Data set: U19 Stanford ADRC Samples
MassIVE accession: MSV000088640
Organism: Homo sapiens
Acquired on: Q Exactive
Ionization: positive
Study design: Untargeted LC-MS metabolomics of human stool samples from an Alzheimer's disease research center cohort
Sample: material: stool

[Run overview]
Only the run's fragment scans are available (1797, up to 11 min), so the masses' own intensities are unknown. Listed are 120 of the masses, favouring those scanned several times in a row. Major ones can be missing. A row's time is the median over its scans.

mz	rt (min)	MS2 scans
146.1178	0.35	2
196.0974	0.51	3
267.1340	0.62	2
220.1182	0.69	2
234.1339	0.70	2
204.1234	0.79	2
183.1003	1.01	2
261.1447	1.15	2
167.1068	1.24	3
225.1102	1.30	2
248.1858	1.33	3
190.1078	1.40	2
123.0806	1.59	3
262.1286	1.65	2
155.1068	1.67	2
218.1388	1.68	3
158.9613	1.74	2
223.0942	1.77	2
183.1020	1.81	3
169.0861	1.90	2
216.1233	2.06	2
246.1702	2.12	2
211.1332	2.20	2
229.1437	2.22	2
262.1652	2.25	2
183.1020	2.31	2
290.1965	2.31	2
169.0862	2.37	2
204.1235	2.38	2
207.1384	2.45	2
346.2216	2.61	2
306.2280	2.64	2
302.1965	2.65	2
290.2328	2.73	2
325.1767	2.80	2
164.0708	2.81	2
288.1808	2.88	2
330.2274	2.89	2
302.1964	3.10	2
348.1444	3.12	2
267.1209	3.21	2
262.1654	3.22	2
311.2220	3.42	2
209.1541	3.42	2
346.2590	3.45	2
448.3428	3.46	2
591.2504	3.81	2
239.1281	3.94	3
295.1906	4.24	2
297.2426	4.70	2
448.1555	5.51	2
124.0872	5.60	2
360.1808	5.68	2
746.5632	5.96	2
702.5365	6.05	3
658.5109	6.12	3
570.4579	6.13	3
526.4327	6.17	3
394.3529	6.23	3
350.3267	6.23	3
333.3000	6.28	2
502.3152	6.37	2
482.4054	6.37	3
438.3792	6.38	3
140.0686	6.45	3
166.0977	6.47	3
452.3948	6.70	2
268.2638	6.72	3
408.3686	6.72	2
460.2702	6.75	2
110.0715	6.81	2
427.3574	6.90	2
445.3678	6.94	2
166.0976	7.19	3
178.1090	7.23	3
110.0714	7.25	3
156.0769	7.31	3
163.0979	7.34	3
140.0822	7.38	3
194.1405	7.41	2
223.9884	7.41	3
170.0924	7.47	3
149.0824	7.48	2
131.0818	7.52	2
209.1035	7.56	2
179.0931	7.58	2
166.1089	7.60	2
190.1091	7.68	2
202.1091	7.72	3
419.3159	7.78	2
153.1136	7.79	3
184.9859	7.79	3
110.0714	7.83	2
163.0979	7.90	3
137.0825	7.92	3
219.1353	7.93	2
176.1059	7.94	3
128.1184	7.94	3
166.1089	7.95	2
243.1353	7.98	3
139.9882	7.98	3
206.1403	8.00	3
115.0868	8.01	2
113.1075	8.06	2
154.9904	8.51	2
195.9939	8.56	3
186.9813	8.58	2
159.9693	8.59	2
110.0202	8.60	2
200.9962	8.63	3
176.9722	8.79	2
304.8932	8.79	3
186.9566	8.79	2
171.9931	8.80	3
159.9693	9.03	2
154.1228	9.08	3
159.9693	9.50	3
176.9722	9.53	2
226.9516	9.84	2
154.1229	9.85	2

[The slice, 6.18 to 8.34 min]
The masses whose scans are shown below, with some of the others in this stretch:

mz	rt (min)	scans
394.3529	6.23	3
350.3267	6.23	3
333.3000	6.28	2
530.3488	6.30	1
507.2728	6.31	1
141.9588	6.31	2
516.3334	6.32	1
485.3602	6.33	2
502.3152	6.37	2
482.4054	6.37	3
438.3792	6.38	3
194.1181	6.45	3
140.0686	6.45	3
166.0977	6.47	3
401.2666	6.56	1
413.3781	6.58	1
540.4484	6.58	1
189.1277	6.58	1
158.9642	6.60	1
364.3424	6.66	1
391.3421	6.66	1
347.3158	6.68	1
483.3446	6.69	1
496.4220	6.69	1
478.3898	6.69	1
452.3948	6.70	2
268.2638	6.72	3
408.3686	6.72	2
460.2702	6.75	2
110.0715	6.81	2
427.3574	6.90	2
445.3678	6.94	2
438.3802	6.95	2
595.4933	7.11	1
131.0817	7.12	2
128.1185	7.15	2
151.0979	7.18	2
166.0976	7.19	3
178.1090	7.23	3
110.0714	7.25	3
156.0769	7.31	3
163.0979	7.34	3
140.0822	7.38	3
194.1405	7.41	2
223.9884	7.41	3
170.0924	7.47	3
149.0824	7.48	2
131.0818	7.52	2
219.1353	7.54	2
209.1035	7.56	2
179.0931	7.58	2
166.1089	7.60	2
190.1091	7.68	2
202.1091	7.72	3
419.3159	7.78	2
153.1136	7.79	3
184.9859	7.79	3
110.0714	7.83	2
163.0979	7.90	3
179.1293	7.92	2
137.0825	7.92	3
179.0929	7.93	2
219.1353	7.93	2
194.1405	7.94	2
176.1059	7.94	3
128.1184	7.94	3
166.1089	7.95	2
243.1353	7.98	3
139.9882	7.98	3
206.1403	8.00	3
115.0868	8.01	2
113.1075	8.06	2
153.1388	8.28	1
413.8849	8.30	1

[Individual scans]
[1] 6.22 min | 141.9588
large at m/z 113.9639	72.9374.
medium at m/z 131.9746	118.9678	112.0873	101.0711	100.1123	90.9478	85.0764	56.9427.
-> Probably not a sample metabolite as such: iron adduct ion, FeC3H4NO2+. A better scan would help confirm this.

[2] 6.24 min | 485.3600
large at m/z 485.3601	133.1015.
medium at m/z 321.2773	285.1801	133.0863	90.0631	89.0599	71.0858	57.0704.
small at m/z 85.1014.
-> Likely formula C29H50O4 ([M+Na]+, ion C29H50NaO4+). Likely class: Prenol lipids. Another ion of the same compound would help confirm this.
Peaks: m/z 485.3601 C29H50NaO4+ (precursor) | m/z 321.2773 C19H38NaO2+ (loss of C10H12O2) | m/z 133.1015 C10H13+ | m/z 85.1014 C6H13+ | m/z 71.0858 C5H11+ | m/z 57.0704 C4H9+

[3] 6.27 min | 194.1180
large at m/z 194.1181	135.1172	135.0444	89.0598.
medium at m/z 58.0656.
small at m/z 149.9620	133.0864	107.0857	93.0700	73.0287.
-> Ion formula probably C11H16NO2+.
Peaks: m/z 194.1181 C11H16NO2+ (precursor) | m/z 135.1172 C10H15+ (loss of CHNO2) | m/z 135.0444 C8H7O2+ (loss of C3H9N) | m/z 107.0857 C8H11+ (loss of C3H5NO2) | m/z 93.0700 C7H9+ (loss of C4H7NO2) | m/z 73.0287 C3H5O2+ (loss of C8H11N) | m/z 58.0656 C3H8N+ (loss of C8H8O2)

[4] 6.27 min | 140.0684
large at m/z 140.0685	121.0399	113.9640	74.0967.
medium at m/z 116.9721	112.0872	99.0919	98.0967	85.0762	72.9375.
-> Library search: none. No formula scored well.

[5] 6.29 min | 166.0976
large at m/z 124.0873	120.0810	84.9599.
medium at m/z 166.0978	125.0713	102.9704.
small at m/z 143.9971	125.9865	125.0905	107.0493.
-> Likely formula C8H11N3O ([M+H]+, ion C8H12N3O+).

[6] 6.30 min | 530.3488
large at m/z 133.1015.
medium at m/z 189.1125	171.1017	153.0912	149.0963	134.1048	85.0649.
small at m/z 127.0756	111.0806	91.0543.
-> Likely formula C31H44O6 ([M+NH4]+, ion C31H48NO6+). Likely class: Benzene and substituted derivatives.
Peaks: m/z 189.1125 C9H17O4+ | m/z 171.1017 C9H15O3+ | m/z 153.0912 C9H13O2+ | m/z 149.0963 C10H13O+ | m/z 133.1015 C10H13+ | m/z 127.0756 C7H11O2+ | m/z 111.0806 C7H11O+ | m/z 91.0543 C7H7+ | m/z 85.0649 C5H9O+

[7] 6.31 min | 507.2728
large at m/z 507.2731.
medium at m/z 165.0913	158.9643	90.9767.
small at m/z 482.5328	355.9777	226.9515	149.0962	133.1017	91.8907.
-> Composition C29H40NaO6+; not identified further. Another ion of the same compound would help confirm this.

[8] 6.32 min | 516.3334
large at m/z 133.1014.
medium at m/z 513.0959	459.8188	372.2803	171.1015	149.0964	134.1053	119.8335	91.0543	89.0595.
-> Ion formula probably C30H46NO6+. A better scan would help confirm this.
Peaks: m/z 171.1015 C9H15O3+ | m/z 149.0964 C10H13O+ | m/z 133.1014 C10H13+ | m/z 91.0543 C7H7+

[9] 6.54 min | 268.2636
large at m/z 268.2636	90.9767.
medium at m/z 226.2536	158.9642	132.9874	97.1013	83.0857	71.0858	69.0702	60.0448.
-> Ion formula probably C17H34NO+. A better scan would help confirm this.

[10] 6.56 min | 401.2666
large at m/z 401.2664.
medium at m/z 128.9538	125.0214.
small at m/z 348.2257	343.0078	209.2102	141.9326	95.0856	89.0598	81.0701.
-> Composition C23H38NaO4+; not identified further. A better scan would help confirm this.

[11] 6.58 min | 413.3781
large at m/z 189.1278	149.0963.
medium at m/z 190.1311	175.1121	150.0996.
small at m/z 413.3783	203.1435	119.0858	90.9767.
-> [M+H-H2O]+ of C29H50O2; a weak lead is alpha-Tocopherol, Cc1c(C)c2c(c(C)c1O)CCC(C)(CCCC(C)CCCC(C)CCCC(C)C)O2 or something close to it. Likely class: Prenol lipids.
Peaks: m/z 413.3783 C29H49O+ (precursor) | m/z 203.1435 C14H19O+ | m/z 189.1278 C13H17O+ | m/z 175.1121 C12H15O+ | m/z 149.0963 C10H13O+ | m/z 119.0858 C9H11+

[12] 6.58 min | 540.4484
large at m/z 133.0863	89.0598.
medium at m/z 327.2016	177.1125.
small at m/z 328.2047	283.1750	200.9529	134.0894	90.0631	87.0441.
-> [M+NH4]+ of C28H58O8; a weak lead is CCCCCCCCCCCCCCOCCOCCOCCOCCOCCOCCOCCO or something close to it. Likely class: Organooxygen compounds.
Peaks: m/z 327.2016 C14H31O8+

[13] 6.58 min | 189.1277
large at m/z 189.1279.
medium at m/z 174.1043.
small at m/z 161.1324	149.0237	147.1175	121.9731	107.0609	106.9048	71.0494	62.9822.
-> Likely formula C13H16O ([M+H]+, ion C13H17O+).
Peaks: m/z 189.1279 C13H17O+ (precursor) | m/z 174.1043 C12H14O+• | m/z 161.1324 C12H17+ (loss of CO) | m/z 147.1175 C11H15+ (loss of C2H2O) | m/z 71.0494 C4H7O+ (loss of C9H10)
Possible structures for C13H16O [M+H]+ (probability): 4-cyclopentylidene-2,6-dimethylcyclohexa-2,5-dien-1-one, CC1=CC(=C2CCCC2)C=C(C)C1=O 0.27 | 1-(3-ethylcyclohepta-1,2,4,6-tetraen-1-yl)butan-1-one, CCCC(=O)C1=C=C(CC)C=CC=C1 0.08 | 3-[(3E)-hexa-1,3,5-trien-3-yl]-2-methylcyclohex-2-en-1-one, C=CC=C(C=C)C1=C(C)C(=O)CCC1 0.07 | not listed 0.58

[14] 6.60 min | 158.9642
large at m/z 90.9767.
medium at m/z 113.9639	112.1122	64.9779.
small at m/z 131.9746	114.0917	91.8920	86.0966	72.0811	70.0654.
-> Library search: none. No formula scored well.

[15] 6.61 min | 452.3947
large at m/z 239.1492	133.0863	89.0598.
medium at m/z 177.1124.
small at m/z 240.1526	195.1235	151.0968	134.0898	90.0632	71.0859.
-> [M+NH4]+ of C24H50O6; probably CCCCCCCCCCCCCCOCCOCCOCCOCCOCCO or a near isomer. Likely class: Organooxygen compounds.
Peaks: m/z 239.1492 C10H23O6+ | m/z 151.0968 C6H15O4+

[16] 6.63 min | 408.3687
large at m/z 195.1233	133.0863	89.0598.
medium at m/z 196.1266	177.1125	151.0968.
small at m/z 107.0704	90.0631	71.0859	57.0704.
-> [M+NH4]+ of C22H46O5; a weak lead is 2-[2-[2-(2-tetradecoxyethoxy)ethoxy]ethoxy]ethanol, CCCCCCCCCCCCCCOCCOCCOCCOCCO or something close to it. Likely class: Organooxygen compounds.
Peaks: m/z 195.1233 C8H19O5+ | m/z 151.0968 C6H15O4+ | m/z 107.0704 C4H11O3+

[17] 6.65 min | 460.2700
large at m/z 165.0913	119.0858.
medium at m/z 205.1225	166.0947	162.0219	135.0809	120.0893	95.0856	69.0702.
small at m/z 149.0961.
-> Composition C26H38NO6+; not identified further. A better scan would help confirm this.
Peaks: m/z 205.1225 C13H17O2+ | m/z 165.0913 C10H13O2+ | m/z 149.0961 C10H13O+ | m/z 135.0809 C9H11O+ | m/z 119.0858 C9H11+ | m/z 95.0856 C7H11+ | m/z 69.0702 C5H9+

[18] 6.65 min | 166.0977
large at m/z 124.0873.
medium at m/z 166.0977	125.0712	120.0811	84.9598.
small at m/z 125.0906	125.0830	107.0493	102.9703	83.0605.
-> Likely formula C8H11N3O ([M+H]+, ion C8H12N3O+).
Peaks: m/z 166.0977 C8H12N3O+ (precursor) | m/z 125.0712 C6H9N2O+ (loss of C2H3N) | m/z 124.0873 C6H10N3+ (loss of C2H2O) | m/z 107.0493 C7H7O+ (loss of CH5N3)

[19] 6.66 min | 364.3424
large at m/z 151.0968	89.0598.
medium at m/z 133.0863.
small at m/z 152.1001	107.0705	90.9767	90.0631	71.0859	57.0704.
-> [M+NH4]+ of C20H42O4; a weak lead is 2-[2-(2-tetradecoxyethoxy)ethoxy]ethanol, CCCCCCCCCCCCCCOCCOCCOCCO or something close to it. Likely class: Organooxygen compounds.
Peaks: m/z 151.0968 C6H15O4+ | m/z 107.0705 C4H11O3+

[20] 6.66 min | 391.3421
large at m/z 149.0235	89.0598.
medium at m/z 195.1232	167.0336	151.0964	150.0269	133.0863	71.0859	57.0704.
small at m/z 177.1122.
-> Appears at about the same time as scan 16, and the two masses fit one molecule, C22H46O5, as [M+NH4]+ there and [M+H]+ here. That would make the ion C22H47O5+.
Peaks: m/z 195.1232 C8H19O5+ (loss of C14H28) | m/z 151.0964 C6H15O4+ | m/z 71.0859 C5H11+ | m/z 57.0704 C4H9+

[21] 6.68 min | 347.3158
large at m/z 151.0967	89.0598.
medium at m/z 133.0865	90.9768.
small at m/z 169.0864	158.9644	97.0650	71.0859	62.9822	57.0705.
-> Comes out with scan 19, and the two masses fit one molecule, C20H42O4, as [M+NH4]+ there and [M+H]+ here. [M+H]+ of C20H42O4; probably 2-[2-(2-tetradecoxyethoxy)ethoxy]ethanol, CCCCCCCCCCCCCCOCCOCCOCCO or a near isomer. Likely class: Organooxygen compounds.
Peaks: m/z 151.0967 C6H15O4+ (loss of C14H28) | m/z 97.0650 C6H9O+ | m/z 71.0859 C5H11+ | m/z 57.0705 C4H9+

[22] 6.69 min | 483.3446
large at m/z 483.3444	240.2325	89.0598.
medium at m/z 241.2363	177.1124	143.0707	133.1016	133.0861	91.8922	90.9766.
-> Likely formula C29H48O4 ([M+Na]+, ion C29H48NaO4+). Likely class: Prenol lipids. Another ion of the same compound would help confirm this.
Peaks: m/z 483.3444 C29H48NaO4+ (precursor) | m/z 143.0707 C7H11O3+ | m/z 133.1016 C10H13+

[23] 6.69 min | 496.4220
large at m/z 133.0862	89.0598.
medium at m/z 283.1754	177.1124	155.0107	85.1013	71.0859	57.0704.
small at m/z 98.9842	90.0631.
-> [M+NH4]+ of C26H54O7; a weak lead is 3,6,9,12,15,18-Hexaoxadotriacontan-1-ol, CCCCCCCCCCCCCCOCCOCCOCCOCCOCCOCCO or something close to it. Likely class: Organooxygen compounds.
Peaks: m/z 283.1754 C12H27O7+ | m/z 85.1013 C6H13+ | m/z 71.0859 C5H11+ | m/z 57.0704 C4H9+

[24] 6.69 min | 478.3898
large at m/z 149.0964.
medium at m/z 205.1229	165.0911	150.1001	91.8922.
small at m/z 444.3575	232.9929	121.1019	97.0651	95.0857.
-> Elutes with scan 22, and together they fit one molecule, C29H48O4, as [M+Na]+ there and [M+NH4]+ here. [M+NH4]+ of C29H48O4; a weak lead is 13'-carboxy-alpha-tocopherol, Cc1c(C)c2c(c(C)c1O)CCC(C)(CCCC(C)CCCC(C)CCCC(C)C(=O)O)O2 or something close to it. Likely class: Prenol lipids.
Peaks: m/z 205.1229 C13H17O2+ | m/z 165.0911 C10H13O2+ | m/z 149.0964 C10H13O+ | m/z 121.1019 C9H13+ | m/z 97.0651 C6H9O+ | m/z 95.0857 C7H11+

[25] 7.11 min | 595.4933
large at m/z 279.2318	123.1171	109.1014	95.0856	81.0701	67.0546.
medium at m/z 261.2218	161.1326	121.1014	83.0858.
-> Ion formula probably C36H67O6+.
Peaks: m/z 279.2318 C18H31O2+ | m/z 261.2218 C18H29O+ | m/z 161.1326 C12H17+ | m/z 123.1171 C9H15+ | m/z 121.1014 C9H13+ | m/z 109.1014 C8H13+ | m/z 95.0856 C7H11+ | m/z 83.0858 C6H11+ | m/z 81.0701 C6H9+ | m/z 67.0546 C5H7+

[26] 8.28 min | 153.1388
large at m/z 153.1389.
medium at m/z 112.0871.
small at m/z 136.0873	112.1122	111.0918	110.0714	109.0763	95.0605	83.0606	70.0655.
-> Composition C9H17N2+; not identified further.

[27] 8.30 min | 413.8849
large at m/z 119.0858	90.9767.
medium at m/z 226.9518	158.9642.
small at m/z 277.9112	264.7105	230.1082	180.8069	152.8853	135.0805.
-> Reads as inorganic or metal-containing ion.

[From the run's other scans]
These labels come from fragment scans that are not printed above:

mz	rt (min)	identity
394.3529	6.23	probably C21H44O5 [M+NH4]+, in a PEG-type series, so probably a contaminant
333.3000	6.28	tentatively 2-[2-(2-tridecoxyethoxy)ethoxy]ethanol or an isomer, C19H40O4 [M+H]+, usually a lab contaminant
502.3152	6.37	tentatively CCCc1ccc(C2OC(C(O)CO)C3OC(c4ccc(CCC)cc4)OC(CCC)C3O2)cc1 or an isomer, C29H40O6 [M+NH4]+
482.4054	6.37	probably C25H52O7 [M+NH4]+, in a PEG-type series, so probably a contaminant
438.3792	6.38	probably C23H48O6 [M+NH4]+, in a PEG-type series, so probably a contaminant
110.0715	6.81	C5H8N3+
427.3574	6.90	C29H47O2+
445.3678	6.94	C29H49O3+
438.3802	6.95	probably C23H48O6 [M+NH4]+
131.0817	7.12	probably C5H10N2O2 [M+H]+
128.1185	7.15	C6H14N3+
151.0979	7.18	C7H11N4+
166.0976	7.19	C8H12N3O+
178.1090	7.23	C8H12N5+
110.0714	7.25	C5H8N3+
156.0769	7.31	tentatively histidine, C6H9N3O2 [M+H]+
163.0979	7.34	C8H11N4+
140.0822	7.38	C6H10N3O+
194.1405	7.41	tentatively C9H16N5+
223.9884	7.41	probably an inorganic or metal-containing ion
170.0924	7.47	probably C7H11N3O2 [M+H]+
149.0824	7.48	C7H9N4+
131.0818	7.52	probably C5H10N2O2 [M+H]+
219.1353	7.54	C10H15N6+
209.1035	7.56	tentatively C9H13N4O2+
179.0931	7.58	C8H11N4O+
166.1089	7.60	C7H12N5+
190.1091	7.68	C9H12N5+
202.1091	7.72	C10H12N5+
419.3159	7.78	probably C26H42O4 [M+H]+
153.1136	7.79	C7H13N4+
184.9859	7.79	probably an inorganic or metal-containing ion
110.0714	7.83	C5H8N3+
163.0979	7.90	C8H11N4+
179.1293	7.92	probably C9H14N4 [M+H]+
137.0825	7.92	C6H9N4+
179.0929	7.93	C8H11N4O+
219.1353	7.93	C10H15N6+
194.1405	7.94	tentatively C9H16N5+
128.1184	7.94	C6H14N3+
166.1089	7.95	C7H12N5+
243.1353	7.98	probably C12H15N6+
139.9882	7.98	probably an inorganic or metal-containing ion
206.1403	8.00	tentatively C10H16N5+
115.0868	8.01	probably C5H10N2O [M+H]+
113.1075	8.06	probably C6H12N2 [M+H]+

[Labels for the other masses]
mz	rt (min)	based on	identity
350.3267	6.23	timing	probably [M+NH4]+ of the molecule that gives 333.3000 (tentatively 2-[2-(2-tridecoxyethoxy)ethoxy]ethanol or an isomer), usually a lab contaminant
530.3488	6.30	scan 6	probably C31H44O6 [M+NH4]+
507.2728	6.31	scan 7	probably C29H40NaO6+
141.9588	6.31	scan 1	probably an iron adduct ion
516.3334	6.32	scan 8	tentatively C30H46NO6+
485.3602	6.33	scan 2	probably C29H50O4 [M+Na]+
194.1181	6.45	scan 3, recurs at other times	tentatively C11H16NO2+ (perhaps background, or a peak's tail)
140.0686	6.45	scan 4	unlabelled
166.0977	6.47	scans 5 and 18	probably C8H11N3O [M+H]+
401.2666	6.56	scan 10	probably C23H38NaO4+
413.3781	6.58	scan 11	tentatively alpha-Tocopherol or an isomer, C29H50O2 [M+H-H2O]+
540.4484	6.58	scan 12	tentatively CCCCCCCCCCCCCCOCCOCCOCCOCCOCCOCCOCCO or an isomer, C28H58O8 [M+NH4]+, usually a lab contaminant
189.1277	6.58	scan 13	probably C13H16O [M+H]+
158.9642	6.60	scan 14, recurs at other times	unlabelled (perhaps background, or a peak's tail)
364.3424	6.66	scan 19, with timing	probably [M+NH4]+ of the molecule that gives 347.3158 (likely 2-[2-(2-tetradecoxyethoxy)ethoxy]ethanol or an isomer), usually a lab contaminant
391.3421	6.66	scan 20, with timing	probably [M+H]+ of the molecule that gives 408.3686 (C22H46O5), usually a lab contaminant
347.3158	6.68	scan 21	likely 2-[2-(2-tetradecoxyethoxy)ethoxy]ethanol or an isomer, C20H42O4 [M+H]+, usually a lab contaminant
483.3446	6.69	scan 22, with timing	probably [M+Na]+ of the molecule that gives 478.3898 (tentatively 13'-carboxy-alpha-tocopherol or an isomer)
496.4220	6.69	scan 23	tentatively 3,6,9,12,15,18-Hexaoxadotriacontan-1-ol or an isomer, C26H54O7 [M+NH4]+, usually a lab contaminant
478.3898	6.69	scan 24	tentatively 13'-carboxy-alpha-tocopherol or an isomer, C29H48O4 [M+NH4]+
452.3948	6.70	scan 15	likely CCCCCCCCCCCCCCOCCOCCOCCOCCOCCO or an isomer, C24H50O6 [M+NH4]+, usually a lab contaminant
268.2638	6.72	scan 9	tentatively C17H34NO+
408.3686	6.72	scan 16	tentatively 2-[2-[2-(2-tetradecoxyethoxy)ethoxy]ethoxy]ethanol or an isomer, C22H46O5 [M+NH4]+, usually a lab contaminant
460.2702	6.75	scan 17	probably C26H38NO6+
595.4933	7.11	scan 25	tentatively C36H67O6+
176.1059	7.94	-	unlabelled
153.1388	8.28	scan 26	probably C9H17N2+
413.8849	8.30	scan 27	probably an inorganic or metal-containing ion

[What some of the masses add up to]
- At 6.28 min, 2 masses probably come from one molecule, tentatively 2-[2-(2-tridecoxyethoxy)ethoxy]ethanol or an isomer (C19H40O4), usually a lab contaminant: 333.3000 [M+H]+ and 350.3267 [M+NH4]+.
- At 6.68 min, 2 masses probably come from one molecule, likely 2-[2-(2-tetradecoxyethoxy)ethoxy]ethanol or an isomer (C20H42O4), usually a lab contaminant: 347.3158 [M+H]+ and 364.3424 [M+NH4]+.
- At 6.69 min, 2 masses probably come from one molecule, tentatively 13'-carboxy-alpha-tocopherol or an isomer (C29H48O4): 478.3898 [M+NH4]+ and 483.3446 [M+Na]+.
- At 6.72 min, 2 masses probably come from one molecule, tentatively 2-[2-[2-(2-tetradecoxyethoxy)ethoxy]ethoxy]ethanol or an isomer (C22H46O5), usually a lab contaminant: 408.3686 [M+NH4]+ and 391.3421 [M+H]+.